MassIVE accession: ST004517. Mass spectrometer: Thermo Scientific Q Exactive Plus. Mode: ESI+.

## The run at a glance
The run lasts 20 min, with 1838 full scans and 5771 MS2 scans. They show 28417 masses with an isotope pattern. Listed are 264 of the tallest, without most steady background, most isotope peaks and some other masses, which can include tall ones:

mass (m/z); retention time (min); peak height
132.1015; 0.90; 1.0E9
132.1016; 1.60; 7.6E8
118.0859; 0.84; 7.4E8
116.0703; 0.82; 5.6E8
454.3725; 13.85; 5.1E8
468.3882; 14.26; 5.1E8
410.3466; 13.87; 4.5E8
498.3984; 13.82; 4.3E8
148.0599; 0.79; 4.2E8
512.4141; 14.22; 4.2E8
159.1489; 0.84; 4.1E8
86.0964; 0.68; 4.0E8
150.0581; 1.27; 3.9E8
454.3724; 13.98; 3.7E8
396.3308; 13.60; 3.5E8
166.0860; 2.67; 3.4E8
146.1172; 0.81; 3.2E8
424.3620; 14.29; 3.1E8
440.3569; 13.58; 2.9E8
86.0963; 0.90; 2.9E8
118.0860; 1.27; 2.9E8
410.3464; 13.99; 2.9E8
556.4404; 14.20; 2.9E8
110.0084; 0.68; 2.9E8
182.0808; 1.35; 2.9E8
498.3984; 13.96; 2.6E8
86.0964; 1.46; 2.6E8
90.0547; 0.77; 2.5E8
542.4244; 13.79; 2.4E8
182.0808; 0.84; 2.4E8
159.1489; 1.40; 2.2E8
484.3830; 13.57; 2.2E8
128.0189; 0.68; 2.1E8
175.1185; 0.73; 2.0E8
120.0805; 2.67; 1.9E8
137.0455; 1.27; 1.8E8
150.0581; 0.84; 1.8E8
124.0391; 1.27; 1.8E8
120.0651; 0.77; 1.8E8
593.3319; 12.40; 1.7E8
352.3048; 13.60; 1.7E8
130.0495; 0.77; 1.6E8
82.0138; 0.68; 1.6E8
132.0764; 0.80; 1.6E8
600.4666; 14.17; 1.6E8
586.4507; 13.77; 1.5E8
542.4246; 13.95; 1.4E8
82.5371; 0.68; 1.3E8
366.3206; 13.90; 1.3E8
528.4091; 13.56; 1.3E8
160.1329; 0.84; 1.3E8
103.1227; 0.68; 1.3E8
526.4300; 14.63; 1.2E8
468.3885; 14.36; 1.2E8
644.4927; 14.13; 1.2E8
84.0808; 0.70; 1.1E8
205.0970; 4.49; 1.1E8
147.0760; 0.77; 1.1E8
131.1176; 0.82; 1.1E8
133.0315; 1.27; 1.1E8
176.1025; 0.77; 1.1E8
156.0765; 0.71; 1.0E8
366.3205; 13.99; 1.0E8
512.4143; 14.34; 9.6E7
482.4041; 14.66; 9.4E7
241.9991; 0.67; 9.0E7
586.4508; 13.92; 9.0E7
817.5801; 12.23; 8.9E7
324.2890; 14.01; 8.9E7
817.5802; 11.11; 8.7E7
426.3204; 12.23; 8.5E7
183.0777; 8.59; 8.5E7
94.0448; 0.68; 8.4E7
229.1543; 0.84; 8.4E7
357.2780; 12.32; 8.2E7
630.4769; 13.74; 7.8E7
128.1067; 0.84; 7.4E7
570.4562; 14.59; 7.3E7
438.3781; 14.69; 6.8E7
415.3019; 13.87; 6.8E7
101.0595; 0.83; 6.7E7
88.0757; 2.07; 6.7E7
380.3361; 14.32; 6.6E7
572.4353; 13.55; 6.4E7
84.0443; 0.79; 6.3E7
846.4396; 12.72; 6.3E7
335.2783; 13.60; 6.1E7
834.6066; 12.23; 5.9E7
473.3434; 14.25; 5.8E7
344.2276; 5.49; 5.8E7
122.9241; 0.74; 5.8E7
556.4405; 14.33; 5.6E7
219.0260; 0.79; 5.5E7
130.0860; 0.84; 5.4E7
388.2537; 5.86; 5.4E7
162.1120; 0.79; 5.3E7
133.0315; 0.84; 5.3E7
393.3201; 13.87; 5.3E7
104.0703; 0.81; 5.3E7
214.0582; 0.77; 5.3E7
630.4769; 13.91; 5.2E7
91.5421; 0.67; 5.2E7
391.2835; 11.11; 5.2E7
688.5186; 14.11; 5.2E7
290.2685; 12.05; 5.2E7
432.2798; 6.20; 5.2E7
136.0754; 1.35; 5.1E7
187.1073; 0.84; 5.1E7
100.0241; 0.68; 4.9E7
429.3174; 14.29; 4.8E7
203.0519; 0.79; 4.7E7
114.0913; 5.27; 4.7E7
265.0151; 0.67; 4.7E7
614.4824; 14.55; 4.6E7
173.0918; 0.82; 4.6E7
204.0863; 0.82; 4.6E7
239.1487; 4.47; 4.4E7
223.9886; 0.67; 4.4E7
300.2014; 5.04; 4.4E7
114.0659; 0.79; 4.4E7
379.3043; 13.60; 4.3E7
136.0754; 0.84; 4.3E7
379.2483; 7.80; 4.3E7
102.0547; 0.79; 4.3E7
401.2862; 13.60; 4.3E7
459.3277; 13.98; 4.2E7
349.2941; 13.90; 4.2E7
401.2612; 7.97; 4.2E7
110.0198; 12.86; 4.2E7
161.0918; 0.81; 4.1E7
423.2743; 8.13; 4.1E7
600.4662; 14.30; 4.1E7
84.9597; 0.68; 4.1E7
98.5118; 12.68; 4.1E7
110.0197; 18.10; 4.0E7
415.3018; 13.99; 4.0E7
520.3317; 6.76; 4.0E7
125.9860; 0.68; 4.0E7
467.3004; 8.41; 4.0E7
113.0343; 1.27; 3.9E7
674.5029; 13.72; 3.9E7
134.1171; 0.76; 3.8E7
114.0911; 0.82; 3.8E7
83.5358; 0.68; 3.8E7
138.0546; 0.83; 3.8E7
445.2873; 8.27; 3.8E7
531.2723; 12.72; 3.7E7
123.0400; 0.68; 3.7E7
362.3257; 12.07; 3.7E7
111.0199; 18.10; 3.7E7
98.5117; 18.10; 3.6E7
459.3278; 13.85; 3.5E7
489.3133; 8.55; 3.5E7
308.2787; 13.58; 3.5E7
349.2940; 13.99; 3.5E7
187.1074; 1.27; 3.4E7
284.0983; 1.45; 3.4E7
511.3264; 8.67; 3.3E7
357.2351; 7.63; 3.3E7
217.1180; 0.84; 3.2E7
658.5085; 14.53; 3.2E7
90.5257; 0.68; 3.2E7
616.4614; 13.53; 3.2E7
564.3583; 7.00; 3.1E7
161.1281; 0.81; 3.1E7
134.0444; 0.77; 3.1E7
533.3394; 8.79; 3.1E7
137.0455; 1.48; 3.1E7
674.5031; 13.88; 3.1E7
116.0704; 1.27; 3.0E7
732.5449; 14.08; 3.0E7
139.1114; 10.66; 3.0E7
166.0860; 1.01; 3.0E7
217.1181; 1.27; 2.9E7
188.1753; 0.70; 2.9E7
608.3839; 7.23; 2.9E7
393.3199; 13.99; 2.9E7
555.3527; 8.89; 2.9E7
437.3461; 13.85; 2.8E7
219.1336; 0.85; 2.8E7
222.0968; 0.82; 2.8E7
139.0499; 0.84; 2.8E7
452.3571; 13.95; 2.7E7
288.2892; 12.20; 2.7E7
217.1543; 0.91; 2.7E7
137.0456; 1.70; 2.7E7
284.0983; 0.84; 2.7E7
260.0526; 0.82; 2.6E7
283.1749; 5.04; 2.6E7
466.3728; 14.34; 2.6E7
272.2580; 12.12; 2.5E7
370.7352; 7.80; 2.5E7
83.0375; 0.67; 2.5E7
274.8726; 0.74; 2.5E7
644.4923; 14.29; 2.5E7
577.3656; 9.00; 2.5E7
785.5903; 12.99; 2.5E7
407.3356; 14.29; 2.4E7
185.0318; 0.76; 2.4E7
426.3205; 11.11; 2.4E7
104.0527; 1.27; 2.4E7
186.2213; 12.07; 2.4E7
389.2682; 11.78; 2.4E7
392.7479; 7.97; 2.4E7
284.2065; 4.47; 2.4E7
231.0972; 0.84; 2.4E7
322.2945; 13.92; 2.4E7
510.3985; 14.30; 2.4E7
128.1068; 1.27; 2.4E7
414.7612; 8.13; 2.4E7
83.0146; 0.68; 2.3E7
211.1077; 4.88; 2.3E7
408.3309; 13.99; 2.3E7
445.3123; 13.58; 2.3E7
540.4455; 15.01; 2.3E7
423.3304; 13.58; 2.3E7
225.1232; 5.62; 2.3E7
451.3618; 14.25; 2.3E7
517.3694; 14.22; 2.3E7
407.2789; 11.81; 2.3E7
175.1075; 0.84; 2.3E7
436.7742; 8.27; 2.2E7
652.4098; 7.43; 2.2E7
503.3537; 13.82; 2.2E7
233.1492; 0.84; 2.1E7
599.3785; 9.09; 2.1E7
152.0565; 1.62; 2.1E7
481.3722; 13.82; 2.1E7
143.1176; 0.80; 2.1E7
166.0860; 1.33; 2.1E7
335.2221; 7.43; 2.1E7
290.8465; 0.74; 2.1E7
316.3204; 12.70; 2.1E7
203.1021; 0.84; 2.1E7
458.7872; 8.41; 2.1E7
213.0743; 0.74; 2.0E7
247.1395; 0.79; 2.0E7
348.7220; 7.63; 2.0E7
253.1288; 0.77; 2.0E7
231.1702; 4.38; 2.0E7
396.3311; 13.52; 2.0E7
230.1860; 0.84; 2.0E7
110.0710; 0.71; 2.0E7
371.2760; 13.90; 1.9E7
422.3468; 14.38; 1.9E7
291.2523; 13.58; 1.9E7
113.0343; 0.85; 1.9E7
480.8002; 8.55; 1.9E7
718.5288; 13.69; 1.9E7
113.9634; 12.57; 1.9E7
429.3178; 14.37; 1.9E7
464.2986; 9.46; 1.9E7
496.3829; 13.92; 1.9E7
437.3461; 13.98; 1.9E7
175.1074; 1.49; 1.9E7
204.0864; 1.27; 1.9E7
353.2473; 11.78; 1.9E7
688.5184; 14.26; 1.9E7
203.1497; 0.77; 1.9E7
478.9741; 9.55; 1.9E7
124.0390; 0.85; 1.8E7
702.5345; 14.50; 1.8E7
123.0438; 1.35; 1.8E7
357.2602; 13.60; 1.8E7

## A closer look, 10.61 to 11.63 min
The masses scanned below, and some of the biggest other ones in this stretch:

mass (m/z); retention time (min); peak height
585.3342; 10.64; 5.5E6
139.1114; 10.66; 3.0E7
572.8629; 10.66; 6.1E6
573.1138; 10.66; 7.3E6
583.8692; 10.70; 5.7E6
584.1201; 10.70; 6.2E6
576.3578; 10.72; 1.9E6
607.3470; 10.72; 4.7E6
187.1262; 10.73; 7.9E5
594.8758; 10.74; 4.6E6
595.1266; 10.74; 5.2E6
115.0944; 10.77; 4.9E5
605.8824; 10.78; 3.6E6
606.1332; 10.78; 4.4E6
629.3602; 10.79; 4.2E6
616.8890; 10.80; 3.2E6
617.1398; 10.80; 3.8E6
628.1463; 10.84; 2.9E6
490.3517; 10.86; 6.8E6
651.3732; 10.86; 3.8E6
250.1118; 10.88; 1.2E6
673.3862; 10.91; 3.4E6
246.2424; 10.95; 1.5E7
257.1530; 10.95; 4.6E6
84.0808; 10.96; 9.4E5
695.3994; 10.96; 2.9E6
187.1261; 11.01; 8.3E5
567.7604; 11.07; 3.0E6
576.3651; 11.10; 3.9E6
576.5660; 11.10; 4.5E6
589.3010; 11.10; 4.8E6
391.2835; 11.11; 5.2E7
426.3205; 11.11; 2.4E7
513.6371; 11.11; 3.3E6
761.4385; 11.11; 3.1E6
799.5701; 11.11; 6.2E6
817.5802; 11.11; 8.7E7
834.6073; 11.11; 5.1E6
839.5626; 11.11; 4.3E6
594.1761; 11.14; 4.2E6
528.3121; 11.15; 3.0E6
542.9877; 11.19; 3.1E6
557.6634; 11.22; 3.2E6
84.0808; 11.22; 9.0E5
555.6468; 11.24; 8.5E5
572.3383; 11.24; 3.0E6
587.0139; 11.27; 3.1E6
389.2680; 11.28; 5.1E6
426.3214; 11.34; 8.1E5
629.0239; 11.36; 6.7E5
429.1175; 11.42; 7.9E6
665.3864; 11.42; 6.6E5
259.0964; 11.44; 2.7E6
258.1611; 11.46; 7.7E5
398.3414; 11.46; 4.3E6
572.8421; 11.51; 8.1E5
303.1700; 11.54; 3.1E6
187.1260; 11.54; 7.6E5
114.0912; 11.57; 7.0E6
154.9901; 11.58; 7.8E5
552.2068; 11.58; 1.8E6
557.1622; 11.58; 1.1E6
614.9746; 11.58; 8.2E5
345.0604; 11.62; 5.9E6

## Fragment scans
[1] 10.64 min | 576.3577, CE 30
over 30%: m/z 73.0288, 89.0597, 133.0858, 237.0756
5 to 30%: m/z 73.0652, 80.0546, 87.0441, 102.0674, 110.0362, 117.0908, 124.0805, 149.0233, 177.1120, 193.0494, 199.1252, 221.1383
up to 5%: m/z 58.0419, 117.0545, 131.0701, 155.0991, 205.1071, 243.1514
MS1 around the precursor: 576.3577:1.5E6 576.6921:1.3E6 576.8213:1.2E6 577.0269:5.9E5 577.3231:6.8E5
Ion formula probably C25H54NO13+. The call may need more than this one scan. Estimated probability 0.66. The spectrum may be mixed.
Annotated peaks:
73.0288: C3H5O2+
73.0652: C4H9O+
87.0441: C4H7O2+
89.0597: C4H9O2+
110.0362: C6H6O2+•
117.0545: C5H9O3+
117.0908: C6H13O2+
133.0858: C6H13O3+
149.0233: C8H5O3+
177.1120: C8H17O4+
193.0494: C10H9O4+
221.1383: C10H21O5+
237.0756: C12H13O5+

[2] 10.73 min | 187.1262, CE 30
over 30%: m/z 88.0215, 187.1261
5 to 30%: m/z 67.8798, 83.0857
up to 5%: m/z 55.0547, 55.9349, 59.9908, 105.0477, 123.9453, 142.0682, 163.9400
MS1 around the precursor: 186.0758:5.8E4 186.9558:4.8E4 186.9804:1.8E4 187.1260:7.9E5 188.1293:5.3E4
Tentatively 3-cyclohexyl-1,1-dimethylthiourea, CN(C)C(=S)NC1CCCCC1 or a related isomer (C9H18N2S, [M+H]+). Estimated probability 0.52.
Ranked candidates for C9H18N2S [M+H]+:
3-cyclohexyl-1,1-dimethylthiourea, CN(C)C(=S)NC1CCCCC1: 0.46
other: 0.54
Annotated peaks:
83.0857: C6H11+ (loss of C3H8N2S)
88.0215: C3H6NS+ (loss of C6H13N)
105.0477: C3H9N2S+ (loss of C6H10)
187.1261: C9H19N2S+ (precursor)

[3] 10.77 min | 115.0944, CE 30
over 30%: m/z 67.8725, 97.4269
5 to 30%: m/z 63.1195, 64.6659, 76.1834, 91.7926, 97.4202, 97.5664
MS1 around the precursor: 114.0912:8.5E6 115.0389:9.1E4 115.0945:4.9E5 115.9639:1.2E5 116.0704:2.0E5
Ion formula probably C6H12NO+. What was isolated is the M+1 isotope of that ion.

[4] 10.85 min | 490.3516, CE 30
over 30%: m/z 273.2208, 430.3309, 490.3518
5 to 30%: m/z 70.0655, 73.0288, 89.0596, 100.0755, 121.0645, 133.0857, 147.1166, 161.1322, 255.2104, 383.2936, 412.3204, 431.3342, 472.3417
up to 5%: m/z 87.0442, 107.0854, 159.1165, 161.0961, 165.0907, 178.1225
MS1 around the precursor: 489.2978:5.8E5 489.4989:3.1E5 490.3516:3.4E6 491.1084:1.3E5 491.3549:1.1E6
Composition C29H48NO5+; not identified further. Estimated probability 1.00. Likely class: Steroids and steroid derivatives.
Annotated peaks:
70.0655: C4H8N+
73.0288: C3H5O2+
87.0442: C4H7O2+
100.0755: C5H10NO+
107.0854: C8H11+
121.0645: C8H9O+
147.1166: C11H15+
159.1165: C12H15+
161.0961: C11H13O+
161.1322: C12H17+
165.0907: C10H13O2+
178.1225: C11H16NO+
255.2104: C19H27+
273.2208: C19H29O+
383.2936: C26H39O2+ (loss of C3H9NO3)
412.3204: C27H42NO2+ (loss of C2H6O3)
430.3309: C27H44NO3+ (loss of C2H4O2)
472.3417: C29H46NO4+ (loss of H2O)
490.3518: C29H48NO5+ (precursor)

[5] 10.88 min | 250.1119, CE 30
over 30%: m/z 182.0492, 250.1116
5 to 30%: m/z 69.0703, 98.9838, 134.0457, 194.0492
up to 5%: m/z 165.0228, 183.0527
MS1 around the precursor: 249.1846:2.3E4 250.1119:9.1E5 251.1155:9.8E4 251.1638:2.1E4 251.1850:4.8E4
Composition C11H16N5S+; not identified further. Estimated probability 1.00.
Annotated peaks:
69.0703: C5H9+ (loss of C6H7N5S)
134.0457: C5H4N5+ (loss of C6H12S)
182.0492: C6H8N5S+ (loss of C5H8)
194.0492: C7H8N5S+ (loss of C4H8)
250.1116: C11H16N5S+ (precursor)

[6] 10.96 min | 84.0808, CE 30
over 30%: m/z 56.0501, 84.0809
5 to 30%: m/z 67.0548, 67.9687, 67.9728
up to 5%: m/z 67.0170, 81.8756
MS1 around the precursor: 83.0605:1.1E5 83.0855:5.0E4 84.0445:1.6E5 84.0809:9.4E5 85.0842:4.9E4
C5H10N+; most likely C5H9N as [M+H]+. No structure assigned. Estimated probability 0.70.
Ranked candidates for C5H9N [M+H]+:
Pentanenitrile, CCCCC#N: 0.31
2-ethylidenecyclopropan-1-amine, CC=C1CC1N: 0.07
1,2,3,6-Tetrahydropyridine, C1=CCNCC1: 0.04
other: 0.58
Annotated peaks:
56.0501: C3H6N+ (loss of C2H4)
67.0548: C5H7+ (loss of NH3)
84.0809: C5H10N+ (precursor)

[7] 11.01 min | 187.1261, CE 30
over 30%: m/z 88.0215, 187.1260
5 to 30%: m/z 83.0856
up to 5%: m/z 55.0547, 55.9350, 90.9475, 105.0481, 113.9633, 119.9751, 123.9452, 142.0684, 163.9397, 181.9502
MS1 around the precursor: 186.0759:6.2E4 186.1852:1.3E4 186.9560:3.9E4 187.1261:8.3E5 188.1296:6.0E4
Tentatively 3-cyclohexyl-1,1-dimethylthiourea, CN(C)C(=S)NC1CCCCC1 or a related isomer (C9H18N2S, [M+H]+). Estimated probability 0.52.
Ranked candidates for C9H18N2S [M+H]+:
3-cyclohexyl-1,1-dimethylthiourea, CN(C)C(=S)NC1CCCCC1: 0.47
other: 0.53
Annotated peaks:
83.0856: C6H11+ (loss of C3H8N2S)
88.0215: C3H6NS+ (loss of C6H13N)
105.0481: C3H9N2S+ (loss of C6H10)
187.1260: C9H19N2S+ (precursor)

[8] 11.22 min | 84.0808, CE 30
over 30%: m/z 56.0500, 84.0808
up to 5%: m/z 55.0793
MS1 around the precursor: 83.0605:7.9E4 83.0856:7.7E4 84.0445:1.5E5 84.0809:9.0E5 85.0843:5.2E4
C5H10N+; most likely C5H9N as [M+H]+. No structure assigned. This scan alone may not settle the call. Estimated probability 0.71.
Ranked candidates for C5H9N [M+H]+:
2-Methylbutyronitrile, CCC(C)C#N: 0.24
N-ethylcyclopropen-1-amine, CCNC1=CC1: 0.03
other: 0.73
Annotated peaks:
56.0500: C3H6N+ (loss of C2H4)
84.0808: C5H10N+ (precursor)

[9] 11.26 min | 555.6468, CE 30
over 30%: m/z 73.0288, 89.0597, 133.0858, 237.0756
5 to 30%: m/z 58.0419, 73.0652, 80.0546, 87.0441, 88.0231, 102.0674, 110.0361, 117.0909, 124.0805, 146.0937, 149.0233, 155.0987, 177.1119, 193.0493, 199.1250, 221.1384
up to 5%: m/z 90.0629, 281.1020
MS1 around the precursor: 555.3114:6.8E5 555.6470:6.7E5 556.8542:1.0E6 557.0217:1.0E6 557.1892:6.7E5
Fragments with one fitting formula: 133.0858 C6H13O3+, 117.0909 C6H13O2+, 89.0597 C4H9O2+, 87.0441 C4H7O2+, 73.0652 C4H9O+, 73.0288 C3H5O2+. The spectrum may be mixed.

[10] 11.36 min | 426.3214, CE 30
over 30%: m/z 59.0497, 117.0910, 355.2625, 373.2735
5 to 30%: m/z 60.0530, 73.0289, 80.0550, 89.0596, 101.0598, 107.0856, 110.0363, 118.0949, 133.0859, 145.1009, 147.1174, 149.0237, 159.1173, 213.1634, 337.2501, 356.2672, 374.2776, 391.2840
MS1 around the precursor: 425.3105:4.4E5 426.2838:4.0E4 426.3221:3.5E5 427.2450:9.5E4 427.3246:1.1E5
[M+NH4]+ of C24H40O5; probably cholic acid, CC(CCC(=O)O)C1CCC2C3C(O)CC4CC(O)CCC4(C)C3CC(O)C12C or a near isomer. Estimated probability 0.76. Likely class: Steroids and steroid derivatives.
Ranked candidates for C24H40O5 [M+NH4]+:
cholic acid, CC(CCC(=O)O)C1CCC2C3C(O)CC4CC(O)CCC4(C)C3CC(O)C12C: 0.08
CC(CCC(=O)O)C1C(O)CC2C3C(O)CC4CCCCC4(C)C3CC(O)C21C: 0.07
avicholic acid, CC(CCC(=O)O)C1C(O)CC2C3C(O)CC4CC(O)CCC4(C)C3CCC21C: 0.06
1,3,12-Trihydroxycholan-24-oic acid, CC(CCC(=O)O)C1CCC2C3CCC4CC(O)CC(O)C4(C)C3CC(O)C12C: 0.06
3alpha,11beta,12beta-Trihydroxy-5beta-cholan-24-oic Acid, CC(CCC(=O)O)C1CCC2C3CCC4CC(O)CCC4(C)C3C(O)C(O)C12C: 0.06
other: 0.67
Annotated peaks:
59.0497: C3H7O+
73.0289: C3H5O2+
101.0598: C5H9O2+
107.0856: C8H11+
110.0363: C6H6O2+•
117.0910: C6H13O2+
145.1009: C11H13+
147.1174: C11H15+
149.0237: C8H5O3+
159.1173: C12H15+
213.1634: C16H21+
355.2625: C24H35O2+
373.2735: C24H37O3+ (loss of 2 H2O + NH3)
391.2840: C24H39O4+ (loss of H2O + NH3)

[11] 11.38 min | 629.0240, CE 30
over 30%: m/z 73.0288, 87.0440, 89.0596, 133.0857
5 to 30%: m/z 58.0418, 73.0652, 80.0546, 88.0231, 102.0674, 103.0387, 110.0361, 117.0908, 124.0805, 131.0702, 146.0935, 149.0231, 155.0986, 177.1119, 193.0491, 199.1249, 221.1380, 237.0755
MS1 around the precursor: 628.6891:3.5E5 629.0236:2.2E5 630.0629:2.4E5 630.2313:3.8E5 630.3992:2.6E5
Fragments with one fitting formula: 133.0857 C6H13O3+, 131.0702 C6H11O3+, 117.0908 C6H13O2+, 103.0387 C4H7O3+, 89.0596 C4H9O2+, 87.0440 C4H7O2+, 73.0652 C4H9O+, 73.0288 C3H5O2+. The spectrum may be mixed.

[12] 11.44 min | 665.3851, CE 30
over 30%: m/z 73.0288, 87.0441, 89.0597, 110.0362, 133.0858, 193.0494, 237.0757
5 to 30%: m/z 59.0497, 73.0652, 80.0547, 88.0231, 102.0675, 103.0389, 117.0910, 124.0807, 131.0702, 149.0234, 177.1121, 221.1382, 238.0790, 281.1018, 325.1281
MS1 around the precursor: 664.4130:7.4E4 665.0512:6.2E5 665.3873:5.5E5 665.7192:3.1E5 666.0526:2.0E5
Formula candidates: C34H58NaO11+ 0.30. Fragments with one fitting formula: 133.0858 C6H13O3+, 131.0702 C6H11O3+, 117.0910 C6H13O2+, 103.0389 C4H7O3+, 89.0597 C4H9O2+, 87.0441 C4H7O2+, 73.0652 C4H9O+, 73.0288 C3H5O2+, 59.0497 C3H7O+. The spectrum may be mixed.

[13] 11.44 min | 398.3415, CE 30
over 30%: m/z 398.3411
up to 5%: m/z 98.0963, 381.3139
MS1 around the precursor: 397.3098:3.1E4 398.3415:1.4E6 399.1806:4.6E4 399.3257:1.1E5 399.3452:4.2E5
Composition C27H44NO+; not identified further. Estimated probability 0.97. Likely class: Steroids and steroid derivatives.
Annotated peaks:
98.0963: C6H12N+
381.3139: C27H41O+ (loss of NH3)
398.3411: C27H44NO+ (precursor)

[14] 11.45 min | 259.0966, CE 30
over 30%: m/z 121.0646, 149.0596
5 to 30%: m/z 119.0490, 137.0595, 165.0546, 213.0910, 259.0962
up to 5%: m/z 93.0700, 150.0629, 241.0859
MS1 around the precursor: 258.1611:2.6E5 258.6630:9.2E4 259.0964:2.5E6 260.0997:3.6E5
Composition C15H15O4+; not identified further. Estimated probability 1.00. Likely class: Stilbenes.
Annotated peaks:
119.0490: C8H7O+ (loss of C7H8O3)
121.0646: C8H9O+ (loss of C7H6O3)
137.0595: C8H9O2+ (loss of C7H6O2)
149.0596: C9H9O2+ (loss of C6H6O2)
165.0546: C9H9O3+ (loss of C6H6O)
213.0910: C14H13O2+ (loss of CH2O2)
259.0962: C15H15O4+ (precursor)

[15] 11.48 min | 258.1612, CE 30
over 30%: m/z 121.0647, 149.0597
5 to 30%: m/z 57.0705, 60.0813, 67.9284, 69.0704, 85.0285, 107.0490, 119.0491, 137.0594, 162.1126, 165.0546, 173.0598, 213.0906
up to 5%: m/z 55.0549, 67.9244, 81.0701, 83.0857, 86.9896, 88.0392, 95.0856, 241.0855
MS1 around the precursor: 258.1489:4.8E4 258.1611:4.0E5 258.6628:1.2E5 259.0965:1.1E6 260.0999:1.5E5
Fragments with one fitting formula: 121.0647 C8H9O+, 107.0490 C7H7O+, 69.0704 C5H9+, 60.0813 C3H10N+, 57.0705 C4H9+.

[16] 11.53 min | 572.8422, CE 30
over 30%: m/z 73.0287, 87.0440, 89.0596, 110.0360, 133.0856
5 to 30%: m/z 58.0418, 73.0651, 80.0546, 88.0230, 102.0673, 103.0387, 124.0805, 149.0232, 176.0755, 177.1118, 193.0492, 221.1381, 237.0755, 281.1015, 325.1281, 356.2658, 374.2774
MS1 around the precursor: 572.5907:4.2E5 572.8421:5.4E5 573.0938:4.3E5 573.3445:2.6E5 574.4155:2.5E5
Fragments with one fitting formula: 133.0856 C6H13O3+, 103.0387 C4H7O3+, 89.0596 C4H9O2+, 87.0440 C4H7O2+, 73.0651 C4H9O+, 73.0287 C3H5O2+. The spectrum may be mixed.

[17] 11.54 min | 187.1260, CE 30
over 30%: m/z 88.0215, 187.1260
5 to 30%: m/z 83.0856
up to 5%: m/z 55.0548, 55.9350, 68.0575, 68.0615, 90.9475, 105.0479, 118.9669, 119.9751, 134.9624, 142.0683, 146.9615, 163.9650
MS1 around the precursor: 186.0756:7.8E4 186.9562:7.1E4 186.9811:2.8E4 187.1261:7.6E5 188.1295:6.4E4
[M+H]+ of C9H18N2S, probably 3-cyclohexyl-1,1-dimethylthiourea, CN(C)C(=S)NC1CCCCC1. Estimated probability 0.72.
Ranked candidates for C9H18N2S [M+H]+:
3-cyclohexyl-1,1-dimethylthiourea, CN(C)C(=S)NC1CCCCC1: 0.72
other: 0.28
Annotated peaks:
55.0548: C4H7+ (loss of C5H12N2S)
83.0856: C6H11+ (piece *C1CCCCC1)
88.0215: C3H6NS+ (loss of C6H13N)
105.0479: C3H9N2S+ (loss of C6H10)
187.1260: C9H19N2S+ (precursor)

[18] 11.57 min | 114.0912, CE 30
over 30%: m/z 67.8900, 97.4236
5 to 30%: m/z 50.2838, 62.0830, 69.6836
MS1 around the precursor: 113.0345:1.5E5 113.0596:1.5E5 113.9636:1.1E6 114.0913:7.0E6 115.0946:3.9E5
Ion formula probably C6H12NO+. This scan alone may not settle the call. Some main peaks are unassigned, so the spectrum may be mixed.

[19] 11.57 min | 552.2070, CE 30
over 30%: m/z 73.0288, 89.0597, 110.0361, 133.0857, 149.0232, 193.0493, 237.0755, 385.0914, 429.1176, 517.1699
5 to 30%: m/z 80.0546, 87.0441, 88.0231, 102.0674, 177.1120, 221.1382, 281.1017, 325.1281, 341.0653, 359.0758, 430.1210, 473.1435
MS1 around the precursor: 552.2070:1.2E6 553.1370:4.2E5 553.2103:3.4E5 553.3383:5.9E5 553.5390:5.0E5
C26H34NO12+; most likely C26H30O12 as [M+NH4]+. No structure assigned. Estimated probability 0.78.
Annotated peaks:
73.0288: C3H5O2+
87.0441: C4H7O2+
89.0597: C4H9O2+
110.0361: C6H6O2+•
133.0857: C6H13O3+
149.0232: C8H5O3+
177.1120: C8H17O4+
193.0493: C10H9O4+
221.1382: C10H21O5+
237.0755: C12H13O5+
281.1017: C14H17O6+
325.1281: C16H21O7+
359.0758: C18H15O8+ (loss of C8H19NO4)
473.1435: C24H25O10+
517.1699: C26H29O11+ (loss of H2O + NH3)

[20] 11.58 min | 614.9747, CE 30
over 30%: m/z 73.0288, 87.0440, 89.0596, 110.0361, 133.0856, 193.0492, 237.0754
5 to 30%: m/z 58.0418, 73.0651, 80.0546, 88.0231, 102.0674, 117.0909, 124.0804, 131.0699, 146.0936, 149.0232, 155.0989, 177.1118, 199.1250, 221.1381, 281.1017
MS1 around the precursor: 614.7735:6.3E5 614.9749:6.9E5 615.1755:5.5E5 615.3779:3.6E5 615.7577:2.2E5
Fragments with one fitting formula: 133.0856 C6H13O3+, 131.0699 C6H11O3+, 117.0909 C6H13O2+, 89.0596 C4H9O2+, 87.0440 C4H7O2+, 73.0651 C4H9O+, 73.0288 C3H5O2+. The spectrum may be mixed.

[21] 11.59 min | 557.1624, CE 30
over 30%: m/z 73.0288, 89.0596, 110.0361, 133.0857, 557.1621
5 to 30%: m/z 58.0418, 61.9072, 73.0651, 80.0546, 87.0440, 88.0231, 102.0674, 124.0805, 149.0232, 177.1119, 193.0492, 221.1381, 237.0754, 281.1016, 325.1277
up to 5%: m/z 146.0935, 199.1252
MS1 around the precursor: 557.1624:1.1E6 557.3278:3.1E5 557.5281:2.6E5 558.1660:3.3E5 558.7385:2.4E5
Comes out with scan 19, and together they fit one molecule, C26H30O12, as [M+NH4]+ there and [M+Na]+ here. So this ion is probably C26H30NaO12+.
Annotated peaks:
73.0288: C3H5O2+
73.0651: C4H9O+
87.0440: C4H7O2+
89.0596: C4H9O2+
110.0361: C6H6O2+•
133.0857: C6H13O3+
149.0232: C8H5O3+
177.1119: C8H17O4+
193.0492: C10H9O4+
221.1381: C10H21O5+
237.0754: C12H13O5+
281.1016: C14H17O6+
325.1277: C16H21O7+
557.1621: C26H30NaO12+ (precursor)

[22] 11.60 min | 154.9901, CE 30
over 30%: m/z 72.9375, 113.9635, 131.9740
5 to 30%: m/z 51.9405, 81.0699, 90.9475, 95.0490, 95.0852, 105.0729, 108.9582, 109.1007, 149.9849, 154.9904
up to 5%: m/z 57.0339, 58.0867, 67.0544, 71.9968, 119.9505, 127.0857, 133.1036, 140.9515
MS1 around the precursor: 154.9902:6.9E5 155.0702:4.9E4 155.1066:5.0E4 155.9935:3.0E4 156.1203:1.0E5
Likely inorganic or metal-containing ion. Estimated probability 0.80.

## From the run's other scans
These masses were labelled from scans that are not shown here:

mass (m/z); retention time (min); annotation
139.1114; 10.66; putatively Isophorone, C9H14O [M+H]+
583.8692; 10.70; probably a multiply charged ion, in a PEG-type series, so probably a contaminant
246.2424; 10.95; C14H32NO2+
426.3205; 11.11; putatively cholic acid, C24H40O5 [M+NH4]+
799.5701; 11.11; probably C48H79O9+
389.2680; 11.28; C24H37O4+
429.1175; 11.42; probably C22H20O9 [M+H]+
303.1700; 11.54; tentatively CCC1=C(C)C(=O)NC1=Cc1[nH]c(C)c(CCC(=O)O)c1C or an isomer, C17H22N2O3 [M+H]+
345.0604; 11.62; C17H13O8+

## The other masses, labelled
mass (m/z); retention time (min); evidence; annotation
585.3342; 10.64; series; likely an ethoxylated polymer, in a series with steps of C2H4O
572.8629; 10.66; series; likely an ethoxylated polymer, in a series with steps of C2H4O
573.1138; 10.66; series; likely an ethoxylated polymer, in a series with steps of C2H4O
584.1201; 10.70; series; likely an ethoxylated polymer, in a series with steps of C2H4O
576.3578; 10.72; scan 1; tentatively C25H54NO13+ (the spectrum may be mixed)
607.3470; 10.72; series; likely an ethoxylated polymer, in a series with steps of C2H4O
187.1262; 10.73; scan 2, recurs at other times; tentatively 3-cyclohexyl-1,1-dimethylthiourea or an isomer, C9H18N2S [M+H]+ (perhaps background, or a peak's tail)
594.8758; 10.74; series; likely an ethoxylated polymer, in a series with steps of C2H4O
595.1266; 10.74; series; likely an ethoxylated polymer, in a series with steps of C2H4O
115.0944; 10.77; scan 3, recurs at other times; perhaps an isotope peak of C6H12NO+ (perhaps background, or a peak's tail)
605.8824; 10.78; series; likely an ethoxylated polymer, in a series with steps of C2H4O
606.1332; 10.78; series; likely an ethoxylated polymer, in a series with steps of C2H4O
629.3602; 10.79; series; likely an ethoxylated polymer, in a series with steps of C2H4O
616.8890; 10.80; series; likely an ethoxylated polymer, in a series with steps of C2H4O
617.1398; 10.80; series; likely an ethoxylated polymer, in a series with steps of C2H4O
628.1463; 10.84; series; likely an ethoxylated polymer, in a series with steps of C2H4O
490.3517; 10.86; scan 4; C29H48NO5+
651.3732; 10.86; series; likely an ethoxylated polymer, in a series with steps of C2H4O
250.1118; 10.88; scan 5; C11H16N5S+
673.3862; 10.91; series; likely an ethoxylated polymer, in a series with steps of C2H4O
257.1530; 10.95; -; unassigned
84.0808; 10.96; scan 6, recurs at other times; probably C5H9N [M+H]+ (perhaps background, or a peak's tail)
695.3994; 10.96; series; likely an ethoxylated polymer, in a series with steps of C2H4O
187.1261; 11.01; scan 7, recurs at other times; tentatively 3-cyclohexyl-1,1-dimethylthiourea or an isomer, C9H18N2S [M+H]+ (perhaps background, or a peak's tail)
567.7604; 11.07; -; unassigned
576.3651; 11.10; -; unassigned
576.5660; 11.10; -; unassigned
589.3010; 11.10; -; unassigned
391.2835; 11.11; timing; probably [M+H-H2O]+ of the molecule that gives 426.3205 (putatively cholic acid)
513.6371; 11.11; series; likely an ethoxylated polymer, in a series with steps of C2H4O
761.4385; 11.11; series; likely an ethoxylated polymer, in a series with steps of C2H4O
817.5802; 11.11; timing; probably [2M+H]+ of the molecule that gives 426.3205 (putatively cholic acid)
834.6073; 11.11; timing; probably [2M+NH4]+ of the molecule that gives 426.3205 (putatively cholic acid)
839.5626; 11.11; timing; probably [2M+Na]+ of the molecule that gives 426.3205 (putatively cholic acid)
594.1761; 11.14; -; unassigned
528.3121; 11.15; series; likely an ethoxylated polymer, in a series with steps of C2H4O
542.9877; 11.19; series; likely an ethoxylated polymer, in a series with steps of C2H4O
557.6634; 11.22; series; likely an ethoxylated polymer, in a series with steps of C2H4O
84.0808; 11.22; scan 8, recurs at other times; probably C5H9N [M+H]+ (perhaps background, or a peak's tail)
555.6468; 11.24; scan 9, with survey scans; probably an isotope peak of 555.3111
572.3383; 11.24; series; likely an ethoxylated polymer, in a series with steps of C2H4O
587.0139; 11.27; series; likely an ethoxylated polymer, in a series with steps of C2H4O
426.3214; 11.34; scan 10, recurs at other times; likely cholic acid or an isomer, C24H40O5 [M+NH4]+ (perhaps background, or a peak's tail)
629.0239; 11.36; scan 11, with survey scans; probably an isotope peak of 628.6893
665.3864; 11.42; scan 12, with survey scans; probably an isotope peak of 665.0507
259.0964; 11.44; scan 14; C15H15O4+
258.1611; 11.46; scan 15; unassigned
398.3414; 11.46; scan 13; C27H44NO+
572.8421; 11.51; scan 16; unassigned
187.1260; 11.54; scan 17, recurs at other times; likely 3-cyclohexyl-1,1-dimethylthiourea, C9H18N2S [M+H]+ (perhaps background, or a peak's tail)
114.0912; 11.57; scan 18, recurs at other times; tentatively C6H12NO+ (the spectrum may be mixed) (perhaps background, or a peak's tail)
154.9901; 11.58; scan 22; probably an inorganic or metal-containing ion
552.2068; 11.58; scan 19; probably C26H30O12 [M+NH4]+
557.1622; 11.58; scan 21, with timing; probably [M+Na]+ of the molecule that gives 552.2068 (C26H30O12)
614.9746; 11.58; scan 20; unassigned

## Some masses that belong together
- At 11.11 min, 5 masses probably come from one molecule, putatively cholic acid (C24H40O5): 426.3205 [M+NH4]+, 391.2835 [M+H-H2O]+, 817.5802 [2M+H]+, 839.5626 [2M+Na]+ and 834.6073 [2M+NH4]+.
- At 11.58 min, 2 masses probably come from one molecule, C26H30O12: 552.2068 [M+NH4]+ and 557.1622 [M+Na]+.